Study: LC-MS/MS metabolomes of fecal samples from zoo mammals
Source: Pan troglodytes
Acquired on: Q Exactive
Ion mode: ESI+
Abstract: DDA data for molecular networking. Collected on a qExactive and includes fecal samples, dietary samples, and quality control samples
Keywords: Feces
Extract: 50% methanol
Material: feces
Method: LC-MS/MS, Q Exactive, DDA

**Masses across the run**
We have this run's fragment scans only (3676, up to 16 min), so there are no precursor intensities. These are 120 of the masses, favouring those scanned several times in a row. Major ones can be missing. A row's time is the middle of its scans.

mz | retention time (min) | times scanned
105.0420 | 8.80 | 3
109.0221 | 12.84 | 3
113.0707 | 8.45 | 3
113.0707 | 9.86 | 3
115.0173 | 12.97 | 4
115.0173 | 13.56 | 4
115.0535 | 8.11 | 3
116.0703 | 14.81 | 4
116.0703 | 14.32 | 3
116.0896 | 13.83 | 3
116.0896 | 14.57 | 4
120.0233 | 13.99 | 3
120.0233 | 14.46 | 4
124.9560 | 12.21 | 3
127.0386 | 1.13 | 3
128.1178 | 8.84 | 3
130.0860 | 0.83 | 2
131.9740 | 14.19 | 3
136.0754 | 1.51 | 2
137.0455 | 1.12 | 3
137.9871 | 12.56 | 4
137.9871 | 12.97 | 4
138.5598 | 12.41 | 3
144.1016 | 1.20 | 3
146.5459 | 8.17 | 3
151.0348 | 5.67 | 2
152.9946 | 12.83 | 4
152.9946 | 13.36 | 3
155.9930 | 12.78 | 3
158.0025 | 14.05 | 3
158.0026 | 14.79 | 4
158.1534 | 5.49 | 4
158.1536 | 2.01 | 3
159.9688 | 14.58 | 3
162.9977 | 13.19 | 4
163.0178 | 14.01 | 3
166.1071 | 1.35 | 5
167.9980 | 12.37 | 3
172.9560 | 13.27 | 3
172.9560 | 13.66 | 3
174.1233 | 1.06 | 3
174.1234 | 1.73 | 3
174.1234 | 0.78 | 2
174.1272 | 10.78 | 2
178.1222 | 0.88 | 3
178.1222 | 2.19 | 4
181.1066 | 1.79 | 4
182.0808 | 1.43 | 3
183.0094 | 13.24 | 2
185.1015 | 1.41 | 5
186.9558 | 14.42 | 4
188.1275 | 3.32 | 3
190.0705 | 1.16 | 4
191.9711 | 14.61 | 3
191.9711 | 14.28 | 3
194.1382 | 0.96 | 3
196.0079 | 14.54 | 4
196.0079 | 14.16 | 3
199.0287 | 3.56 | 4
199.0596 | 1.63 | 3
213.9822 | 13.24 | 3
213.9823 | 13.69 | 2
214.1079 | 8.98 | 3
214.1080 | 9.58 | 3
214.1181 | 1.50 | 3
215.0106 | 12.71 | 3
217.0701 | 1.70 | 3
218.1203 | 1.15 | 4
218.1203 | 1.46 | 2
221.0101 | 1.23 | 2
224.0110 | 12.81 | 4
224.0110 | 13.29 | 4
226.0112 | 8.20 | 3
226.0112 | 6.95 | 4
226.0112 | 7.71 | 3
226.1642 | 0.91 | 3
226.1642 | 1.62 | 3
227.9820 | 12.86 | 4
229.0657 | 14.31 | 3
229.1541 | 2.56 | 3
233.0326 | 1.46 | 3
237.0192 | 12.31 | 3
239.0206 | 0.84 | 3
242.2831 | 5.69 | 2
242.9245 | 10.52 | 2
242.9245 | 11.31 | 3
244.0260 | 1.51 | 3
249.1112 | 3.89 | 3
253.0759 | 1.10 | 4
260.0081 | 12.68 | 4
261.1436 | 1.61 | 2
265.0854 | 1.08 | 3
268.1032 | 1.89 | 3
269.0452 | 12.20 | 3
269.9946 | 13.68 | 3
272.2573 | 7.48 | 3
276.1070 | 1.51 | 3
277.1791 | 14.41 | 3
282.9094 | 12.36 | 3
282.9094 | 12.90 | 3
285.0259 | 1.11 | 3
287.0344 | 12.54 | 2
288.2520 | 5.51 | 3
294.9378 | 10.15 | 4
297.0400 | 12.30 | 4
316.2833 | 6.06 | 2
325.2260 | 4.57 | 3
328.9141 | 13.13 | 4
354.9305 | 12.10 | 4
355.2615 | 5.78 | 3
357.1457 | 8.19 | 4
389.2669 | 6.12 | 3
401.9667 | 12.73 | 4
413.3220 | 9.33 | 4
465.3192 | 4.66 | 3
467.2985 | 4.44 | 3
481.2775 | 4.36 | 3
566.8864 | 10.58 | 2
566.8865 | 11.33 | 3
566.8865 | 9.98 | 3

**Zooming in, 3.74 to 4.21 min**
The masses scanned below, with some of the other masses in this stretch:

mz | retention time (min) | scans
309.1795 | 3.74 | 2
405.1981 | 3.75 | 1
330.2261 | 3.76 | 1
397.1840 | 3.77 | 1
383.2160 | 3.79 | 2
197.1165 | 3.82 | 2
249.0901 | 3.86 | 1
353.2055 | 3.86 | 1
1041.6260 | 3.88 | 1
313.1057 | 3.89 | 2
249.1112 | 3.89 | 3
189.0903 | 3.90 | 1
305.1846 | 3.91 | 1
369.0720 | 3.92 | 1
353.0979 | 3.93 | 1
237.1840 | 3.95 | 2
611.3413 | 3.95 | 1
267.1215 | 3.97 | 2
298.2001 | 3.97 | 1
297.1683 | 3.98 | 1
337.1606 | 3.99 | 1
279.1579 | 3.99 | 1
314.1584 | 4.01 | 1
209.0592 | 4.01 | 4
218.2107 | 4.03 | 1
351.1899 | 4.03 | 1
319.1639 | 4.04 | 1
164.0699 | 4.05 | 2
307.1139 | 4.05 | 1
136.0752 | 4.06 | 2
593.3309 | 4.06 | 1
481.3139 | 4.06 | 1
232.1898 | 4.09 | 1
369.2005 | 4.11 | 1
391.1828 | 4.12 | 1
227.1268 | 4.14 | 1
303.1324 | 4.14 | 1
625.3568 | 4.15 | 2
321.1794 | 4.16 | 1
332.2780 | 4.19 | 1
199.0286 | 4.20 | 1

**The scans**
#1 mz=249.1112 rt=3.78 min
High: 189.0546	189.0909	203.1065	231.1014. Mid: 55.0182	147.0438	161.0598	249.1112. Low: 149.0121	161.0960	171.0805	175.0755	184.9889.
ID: Composition C14H17O4+; not identified further.
Annotated peaks: m/z 249.1112 C14H17O4+ (precursor); m/z 231.1014 C14H15O3+; m/z 203.1065 C13H15O2+; m/z 189.0909 C12H13O2+; m/z 189.0546 C11H9O3+; m/z 161.0598 C10H9O2+; m/z 147.0438 C9H7O2+; m/z 55.0182 C3H3O+

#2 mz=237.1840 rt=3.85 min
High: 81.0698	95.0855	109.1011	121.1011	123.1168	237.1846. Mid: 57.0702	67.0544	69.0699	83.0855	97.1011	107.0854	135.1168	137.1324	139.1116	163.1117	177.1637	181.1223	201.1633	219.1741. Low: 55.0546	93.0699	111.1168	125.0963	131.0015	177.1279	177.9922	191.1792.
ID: Likely formula C15H24O2 ([M+H]+, ion C15H25O2+).
Annotated peaks: m/z 237.1846 C15H25O2+ (precursor); m/z 219.1741 C15H23O+; m/z 201.1633 C15H21+; m/z 191.1792 C14H23+; m/z 181.1223 C11H17O2+; m/z 177.1637 C13H21+; m/z 163.1117 C11H15O+; m/z 139.1116 C9H15O+; m/z 137.1324 C10H17+; m/z 135.1168 C10H15+; m/z 123.1168 C9H15+; m/z 121.1011 C9H13+; m/z 111.1168 C8H15+; m/z 109.1011 C8H13+; m/z 107.0854 C8H11+; m/z 97.1011 C7H13+; m/z 95.0855 C7H11+; m/z 83.0855 C6H11+; m/z 81.0698 C6H9+; m/z 69.0699 C5H9+; m/z 67.0544 C5H7+; m/z 57.0702 C4H9+

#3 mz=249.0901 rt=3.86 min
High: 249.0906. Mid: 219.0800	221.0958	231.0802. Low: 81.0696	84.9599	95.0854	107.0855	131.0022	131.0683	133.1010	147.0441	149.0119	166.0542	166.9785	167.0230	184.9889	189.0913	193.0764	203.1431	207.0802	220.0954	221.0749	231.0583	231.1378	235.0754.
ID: Ion formula probably C17H13O2+.
Annotated peaks: m/z 249.0906 C17H13O2+ (precursor); m/z 235.0754 C16H11O2+; m/z 231.0802 C17H11O+; m/z 221.0958 C16H13O+; m/z 219.0800 C16H11O+; m/z 207.0802 C15H11O+; m/z 147.0441 C9H7O2+

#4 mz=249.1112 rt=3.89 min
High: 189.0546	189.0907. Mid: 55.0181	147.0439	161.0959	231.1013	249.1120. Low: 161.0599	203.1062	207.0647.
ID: Composition C14H17O4+; not identified further.
Annotated peaks: m/z 249.1120 C14H17O4+ (precursor); m/z 231.1013 C14H15O3+; m/z 189.0907 C12H13O2+; m/z 189.0546 C11H9O3+; m/z 161.0959 C11H13O+; m/z 147.0439 C9H7O2+; m/z 55.0181 C3H3O+

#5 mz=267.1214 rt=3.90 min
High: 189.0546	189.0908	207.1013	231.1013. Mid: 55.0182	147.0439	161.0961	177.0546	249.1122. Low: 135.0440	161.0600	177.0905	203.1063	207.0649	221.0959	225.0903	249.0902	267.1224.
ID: Composition C14H19O5+; not identified further.
Annotated peaks: m/z 267.1224 C14H19O5+ (precursor); m/z 249.1122 C14H17O4+; m/z 231.1013 C14H15O3+; m/z 207.1013 C12H15O3+; m/z 203.1063 C13H15O2+; m/z 189.0908 C12H13O2+; m/z 189.0546 C11H9O3+; m/z 177.0546 C10H9O3+; m/z 161.0961 C11H13O+; m/z 147.0439 C9H7O2+; m/z 55.0182 C3H3O+

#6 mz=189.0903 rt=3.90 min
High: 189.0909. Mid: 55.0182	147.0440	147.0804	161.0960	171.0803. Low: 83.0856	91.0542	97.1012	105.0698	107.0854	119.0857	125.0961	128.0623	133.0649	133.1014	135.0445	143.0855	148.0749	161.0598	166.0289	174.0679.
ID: Composition C12H13O2+; not identified further.
Annotated peaks: m/z 189.0909 C12H13O2+ (precursor); m/z 174.0679 C11H10O2+•; m/z 171.0803 C12H11O+; m/z 161.0960 C11H13O+; m/z 161.0598 C10H9O2+; m/z 147.0804 C10H11O+; m/z 147.0440 C9H7O2+; m/z 143.0855 C11H11+; m/z 135.0445 C8H7O2+; m/z 133.1014 C10H13+; m/z 133.0649 C9H9O+; m/z 119.0857 C9H11+; m/z 107.0854 C8H11+; m/z 105.0698 C8H9+; m/z 55.0182 C3H3O+

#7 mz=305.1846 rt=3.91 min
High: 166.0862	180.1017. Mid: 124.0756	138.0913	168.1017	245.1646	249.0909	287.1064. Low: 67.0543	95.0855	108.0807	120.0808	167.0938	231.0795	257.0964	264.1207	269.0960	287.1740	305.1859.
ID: Composition C17H25N2O3+; not identified further.
Annotated peaks: m/z 305.1859 C17H25N2O3+ (precursor); m/z 245.1646 C15H21N2O+; m/z 180.1017 C10H14NO2+; m/z 168.1017 C9H14NO2+; m/z 166.0862 C9H12NO2+; m/z 138.0913 C8H12NO+; m/z 124.0756 C7H10NO+; m/z 108.0807 C7H10N+; m/z 95.0855 C7H11+

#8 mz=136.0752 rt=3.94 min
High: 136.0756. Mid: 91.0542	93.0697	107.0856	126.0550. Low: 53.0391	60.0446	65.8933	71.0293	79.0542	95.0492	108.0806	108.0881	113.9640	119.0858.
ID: Composition C8H10NO+; not identified further.
Annotated peaks: m/z 136.0756 C8H10NO+ (precursor); m/z 108.0806 C7H10N+; m/z 95.0492 C6H7O+; m/z 93.0697 C7H9+; m/z 91.0542 C7H7+; m/z 79.0542 C6H7+; m/z 60.0446 C2H6NO+; m/z 53.0391 C4H5+

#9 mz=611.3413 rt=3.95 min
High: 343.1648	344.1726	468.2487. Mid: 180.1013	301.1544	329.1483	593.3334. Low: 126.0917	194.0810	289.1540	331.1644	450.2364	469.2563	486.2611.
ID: Likely formula C33H46N4O7 ([M+H]+, ion C33H47N4O7+). Likely class: Tetrapyrroles and derivatives.
Annotated peaks: m/z 593.3334 C33H45N4O6+; m/z 468.2487 C26H34N3O5+; m/z 344.1726 C19H24N2O4+•; m/z 343.1648 C19H23N2O4+; m/z 329.1483 C18H21N2O4+; m/z 301.1544 C17H21N2O3+; m/z 180.1013 C10H14NO2+

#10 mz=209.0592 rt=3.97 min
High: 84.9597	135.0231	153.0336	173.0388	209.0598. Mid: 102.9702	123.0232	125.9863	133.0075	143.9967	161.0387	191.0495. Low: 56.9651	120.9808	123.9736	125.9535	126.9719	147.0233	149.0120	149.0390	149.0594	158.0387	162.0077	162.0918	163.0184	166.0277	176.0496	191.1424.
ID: Composition C14H9O2+; not identified further. May be an in-source fragment.

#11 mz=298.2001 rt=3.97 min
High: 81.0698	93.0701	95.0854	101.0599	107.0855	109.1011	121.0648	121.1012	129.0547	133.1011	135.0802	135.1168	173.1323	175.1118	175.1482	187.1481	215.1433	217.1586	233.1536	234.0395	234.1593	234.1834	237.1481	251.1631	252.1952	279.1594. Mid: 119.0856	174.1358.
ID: Composition C16H28NO4+; not identified further.
Annotated peaks: m/z 252.1952 C15H26NO2+; m/z 251.1631 C15H23O3+; m/z 237.1481 C14H21O3+; m/z 233.1536 C15H21O2+; m/z 217.1586 C15H21O+; m/z 215.1433 C15H19O+; m/z 187.1481 C14H19+; m/z 175.1482 C13H19+; m/z 173.1323 C13H17+; m/z 135.1168 C10H15+; m/z 135.0802 C9H11O+; m/z 133.1011 C10H13+; m/z 129.0547 C6H9O3+; m/z 121.1012 C9H13+; m/z 121.0648 C8H9O+; m/z 119.0856 C9H11+; m/z 109.1011 C8H13+; m/z 107.0855 C8H11+; m/z 101.0599 C5H9O2+; m/z 95.0854 C7H11+; m/z 93.0701 C7H9+; m/z 81.0698 C6H9+

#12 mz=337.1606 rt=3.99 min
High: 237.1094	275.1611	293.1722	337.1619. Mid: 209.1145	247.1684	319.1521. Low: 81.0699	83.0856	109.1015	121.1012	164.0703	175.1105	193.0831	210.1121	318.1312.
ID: Likely formula C16H26O6 ([M+Na]+, ion C16H26NaO6+).
Annotated peaks: m/z 337.1619 C16H26NaO6+ (precursor); m/z 319.1521 C16H24NaO5+; m/z 293.1722 C15H26NaO4+; m/z 275.1611 C15H24NaO3+; m/z 237.1094 C11H18NaO4+; m/z 209.1145 C10H18NaO3+; m/z 193.0831 C9H14NaO3+; m/z 109.1015 C8H13+

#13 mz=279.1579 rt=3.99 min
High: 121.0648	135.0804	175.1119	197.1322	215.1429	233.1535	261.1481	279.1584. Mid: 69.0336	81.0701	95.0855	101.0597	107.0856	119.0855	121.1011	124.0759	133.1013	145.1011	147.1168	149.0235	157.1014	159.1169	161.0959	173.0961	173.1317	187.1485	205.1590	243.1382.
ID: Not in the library, but it fragments like a known compound (CC(C(=O)O)=C1CCC2(C)CCC(O)C(C)C2C1=O) offset by +12.0000 = +C. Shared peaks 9, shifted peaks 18. That gives C16H22O4 ([M+H]+). The link is tentative.
Annotated peaks: m/z 279.1584 C16H23O4+ (precursor); m/z 261.1481 C16H21O3+; m/z 243.1382 C16H19O2+; m/z 233.1535 C15H21O2+; m/z 215.1429 C15H19O+; m/z 205.1590 C14H21O+; m/z 197.1322 C15H17+; m/z 187.1485 C14H19+; m/z 175.1119 C12H15O+; m/z 173.1317 C13H17+; m/z 173.0961 C12H13O+; m/z 161.0959 C11H13O+; m/z 159.1169 C12H15+; m/z 157.1014 C12H13+; m/z 147.1168 C11H15+; m/z 145.1011 C11H13+; m/z 135.0804 C9H11O+; m/z 133.1013 C10H13+; m/z 121.1011 C9H13+; m/z 121.0648 C8H9O+; m/z 119.0855 C9H11+; m/z 107.0856 C8H11+; m/z 95.0855 C7H11+; m/z 81.0701 C6H9+; m/z 69.0336 C4H5O+

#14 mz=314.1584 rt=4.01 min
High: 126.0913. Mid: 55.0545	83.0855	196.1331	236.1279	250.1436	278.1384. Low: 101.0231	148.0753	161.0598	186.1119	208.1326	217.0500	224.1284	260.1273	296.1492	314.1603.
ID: Composition C15H24NO6+; not identified further. Likely class: Carboxylic acids and derivatives.
Annotated peaks: m/z 314.1603 C15H24NO6+ (precursor); m/z 278.1384 C15H20NO4+; m/z 250.1436 C14H20NO3+; m/z 236.1279 C13H18NO3+; m/z 196.1331 C11H18NO2+; m/z 126.0913 C7H12NO+; m/z 83.0855 C6H11+; m/z 55.0545 C4H7+

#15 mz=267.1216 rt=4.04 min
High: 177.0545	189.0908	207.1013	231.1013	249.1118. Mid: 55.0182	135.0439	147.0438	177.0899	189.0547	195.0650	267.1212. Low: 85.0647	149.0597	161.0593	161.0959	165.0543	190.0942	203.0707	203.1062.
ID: Composition C14H19O5+; not identified further.
Annotated peaks: m/z 267.1212 C14H19O5+ (precursor); m/z 249.1118 C14H17O4+; m/z 231.1013 C14H15O3+; m/z 207.1013 C12H15O3+; m/z 195.0650 C10H11O4+; m/z 189.0908 C12H13O2+; m/z 189.0547 C11H9O3+; m/z 177.0545 C10H9O3+; m/z 147.0438 C9H7O2+; m/z 135.0439 C8H7O2+; m/z 55.0182 C3H3O+

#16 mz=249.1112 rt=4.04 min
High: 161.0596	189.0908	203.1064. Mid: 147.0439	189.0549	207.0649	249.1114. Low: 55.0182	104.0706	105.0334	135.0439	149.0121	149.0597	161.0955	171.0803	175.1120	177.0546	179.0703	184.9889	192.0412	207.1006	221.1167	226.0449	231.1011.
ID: Composition C14H17O4+; not identified further.
Annotated peaks: m/z 249.1114 C14H17O4+ (precursor); m/z 221.1167 C13H17O3+; m/z 207.0649 C11H11O4+; m/z 203.1064 C13H15O2+; m/z 189.0908 C12H13O2+; m/z 189.0549 C11H9O3+; m/z 179.0703 C10H11O3+; m/z 161.0596 C10H9O2+; m/z 147.0439 C9H7O2+

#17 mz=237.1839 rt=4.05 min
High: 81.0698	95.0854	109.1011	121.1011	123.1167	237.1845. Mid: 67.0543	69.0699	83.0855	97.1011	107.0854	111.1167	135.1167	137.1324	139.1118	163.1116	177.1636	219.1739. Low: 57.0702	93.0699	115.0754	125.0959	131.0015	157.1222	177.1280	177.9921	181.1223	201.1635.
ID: Likely formula C15H24O2 ([M+H]+, ion C15H25O2+).
Annotated peaks: m/z 237.1845 C15H25O2+ (precursor); m/z 219.1739 C15H23O+; m/z 201.1635 C15H21+; m/z 181.1223 C11H17O2+; m/z 177.1636 C13H21+; m/z 163.1116 C11H15O+; m/z 139.1118 C9H15O+; m/z 137.1324 C10H17+; m/z 135.1167 C10H15+; m/z 123.1167 C9H15+; m/z 121.1011 C9H13+; m/z 111.1167 C8H15+; m/z 109.1011 C8H13+; m/z 107.0854 C8H11+; m/z 97.1011 C7H13+; m/z 95.0854 C7H11+; m/z 83.0855 C6H11+; m/z 81.0698 C6H9+; m/z 69.0699 C5H9+; m/z 67.0543 C5H7+

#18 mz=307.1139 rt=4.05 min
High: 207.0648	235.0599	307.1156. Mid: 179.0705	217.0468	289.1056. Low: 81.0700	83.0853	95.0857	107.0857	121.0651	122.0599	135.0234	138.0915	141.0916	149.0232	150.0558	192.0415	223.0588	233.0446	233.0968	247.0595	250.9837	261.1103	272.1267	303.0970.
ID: Neutral losses: H2O to 289.1056. Tentative formulas, best first: C14H20NaO6+ 0.68. Top candidate: [M+Na]+ of C14H20O6. Under C14H20NaO6+: assigned ions: 289.1056 C14H18NaO5+, 217.0468 C10H10NaO4+, 207.0648 C11H11O4+, 179.0705 C10H11O3+. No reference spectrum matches.

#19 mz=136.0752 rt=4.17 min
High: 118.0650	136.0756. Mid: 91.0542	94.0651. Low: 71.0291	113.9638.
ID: Composition C8H10NO+; not identified further.
Annotated peaks: m/z 136.0756 C8H10NO+ (precursor); m/z 118.0650 C8H8N+; m/z 94.0651 C6H8N+; m/z 91.0542 C7H7+

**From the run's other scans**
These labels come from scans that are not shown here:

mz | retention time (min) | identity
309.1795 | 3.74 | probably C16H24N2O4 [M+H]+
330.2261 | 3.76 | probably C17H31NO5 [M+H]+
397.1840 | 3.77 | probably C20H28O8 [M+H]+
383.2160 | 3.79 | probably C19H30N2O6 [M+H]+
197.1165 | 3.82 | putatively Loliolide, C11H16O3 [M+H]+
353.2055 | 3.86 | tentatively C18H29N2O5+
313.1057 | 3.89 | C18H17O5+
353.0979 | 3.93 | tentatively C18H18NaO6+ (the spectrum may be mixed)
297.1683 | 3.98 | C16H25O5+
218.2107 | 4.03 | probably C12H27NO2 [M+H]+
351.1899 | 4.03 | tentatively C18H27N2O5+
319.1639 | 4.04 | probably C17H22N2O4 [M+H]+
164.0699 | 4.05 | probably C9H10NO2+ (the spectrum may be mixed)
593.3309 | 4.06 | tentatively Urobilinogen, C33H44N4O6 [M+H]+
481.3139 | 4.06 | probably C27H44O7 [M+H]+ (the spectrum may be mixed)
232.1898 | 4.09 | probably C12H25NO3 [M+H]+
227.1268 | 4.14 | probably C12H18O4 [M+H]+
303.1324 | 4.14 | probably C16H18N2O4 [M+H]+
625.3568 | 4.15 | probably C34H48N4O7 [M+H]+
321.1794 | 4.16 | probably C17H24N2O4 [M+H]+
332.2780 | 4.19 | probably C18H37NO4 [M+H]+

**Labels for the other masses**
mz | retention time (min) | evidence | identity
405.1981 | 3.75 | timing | probably [M+Na]+ of the molecule that gives 383.2160 (C19H30N2O6)
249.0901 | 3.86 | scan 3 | tentatively C17H13O2+
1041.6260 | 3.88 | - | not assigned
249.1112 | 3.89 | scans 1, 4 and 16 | C14H17O4+
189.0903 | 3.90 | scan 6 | C12H13O2+
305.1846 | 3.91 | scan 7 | C17H25N2O3+
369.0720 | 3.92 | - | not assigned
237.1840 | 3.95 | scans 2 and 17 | probably C15H24O2 [M+H]+
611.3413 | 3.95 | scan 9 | probably C33H46N4O7 [M+H]+
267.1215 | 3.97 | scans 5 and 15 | C14H19O5+
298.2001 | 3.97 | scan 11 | C16H28NO4+
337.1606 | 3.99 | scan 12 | probably C16H26O6 [M+Na]+
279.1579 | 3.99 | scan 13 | probably C16H22O4 [M+H]+
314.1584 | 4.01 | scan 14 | C15H24NO6+
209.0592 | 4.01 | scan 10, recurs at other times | probably C14H9O2+ (perhaps background, or a peak's tail)
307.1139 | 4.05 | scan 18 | not assigned
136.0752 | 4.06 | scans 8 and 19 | C8H10NO+
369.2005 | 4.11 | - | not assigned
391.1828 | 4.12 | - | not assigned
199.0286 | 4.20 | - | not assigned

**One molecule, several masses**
- At 3.79 min, 2 masses probably come from one molecule, C19H30N2O6: 383.2160 [M+H]+ and 405.1981 [M+Na]+.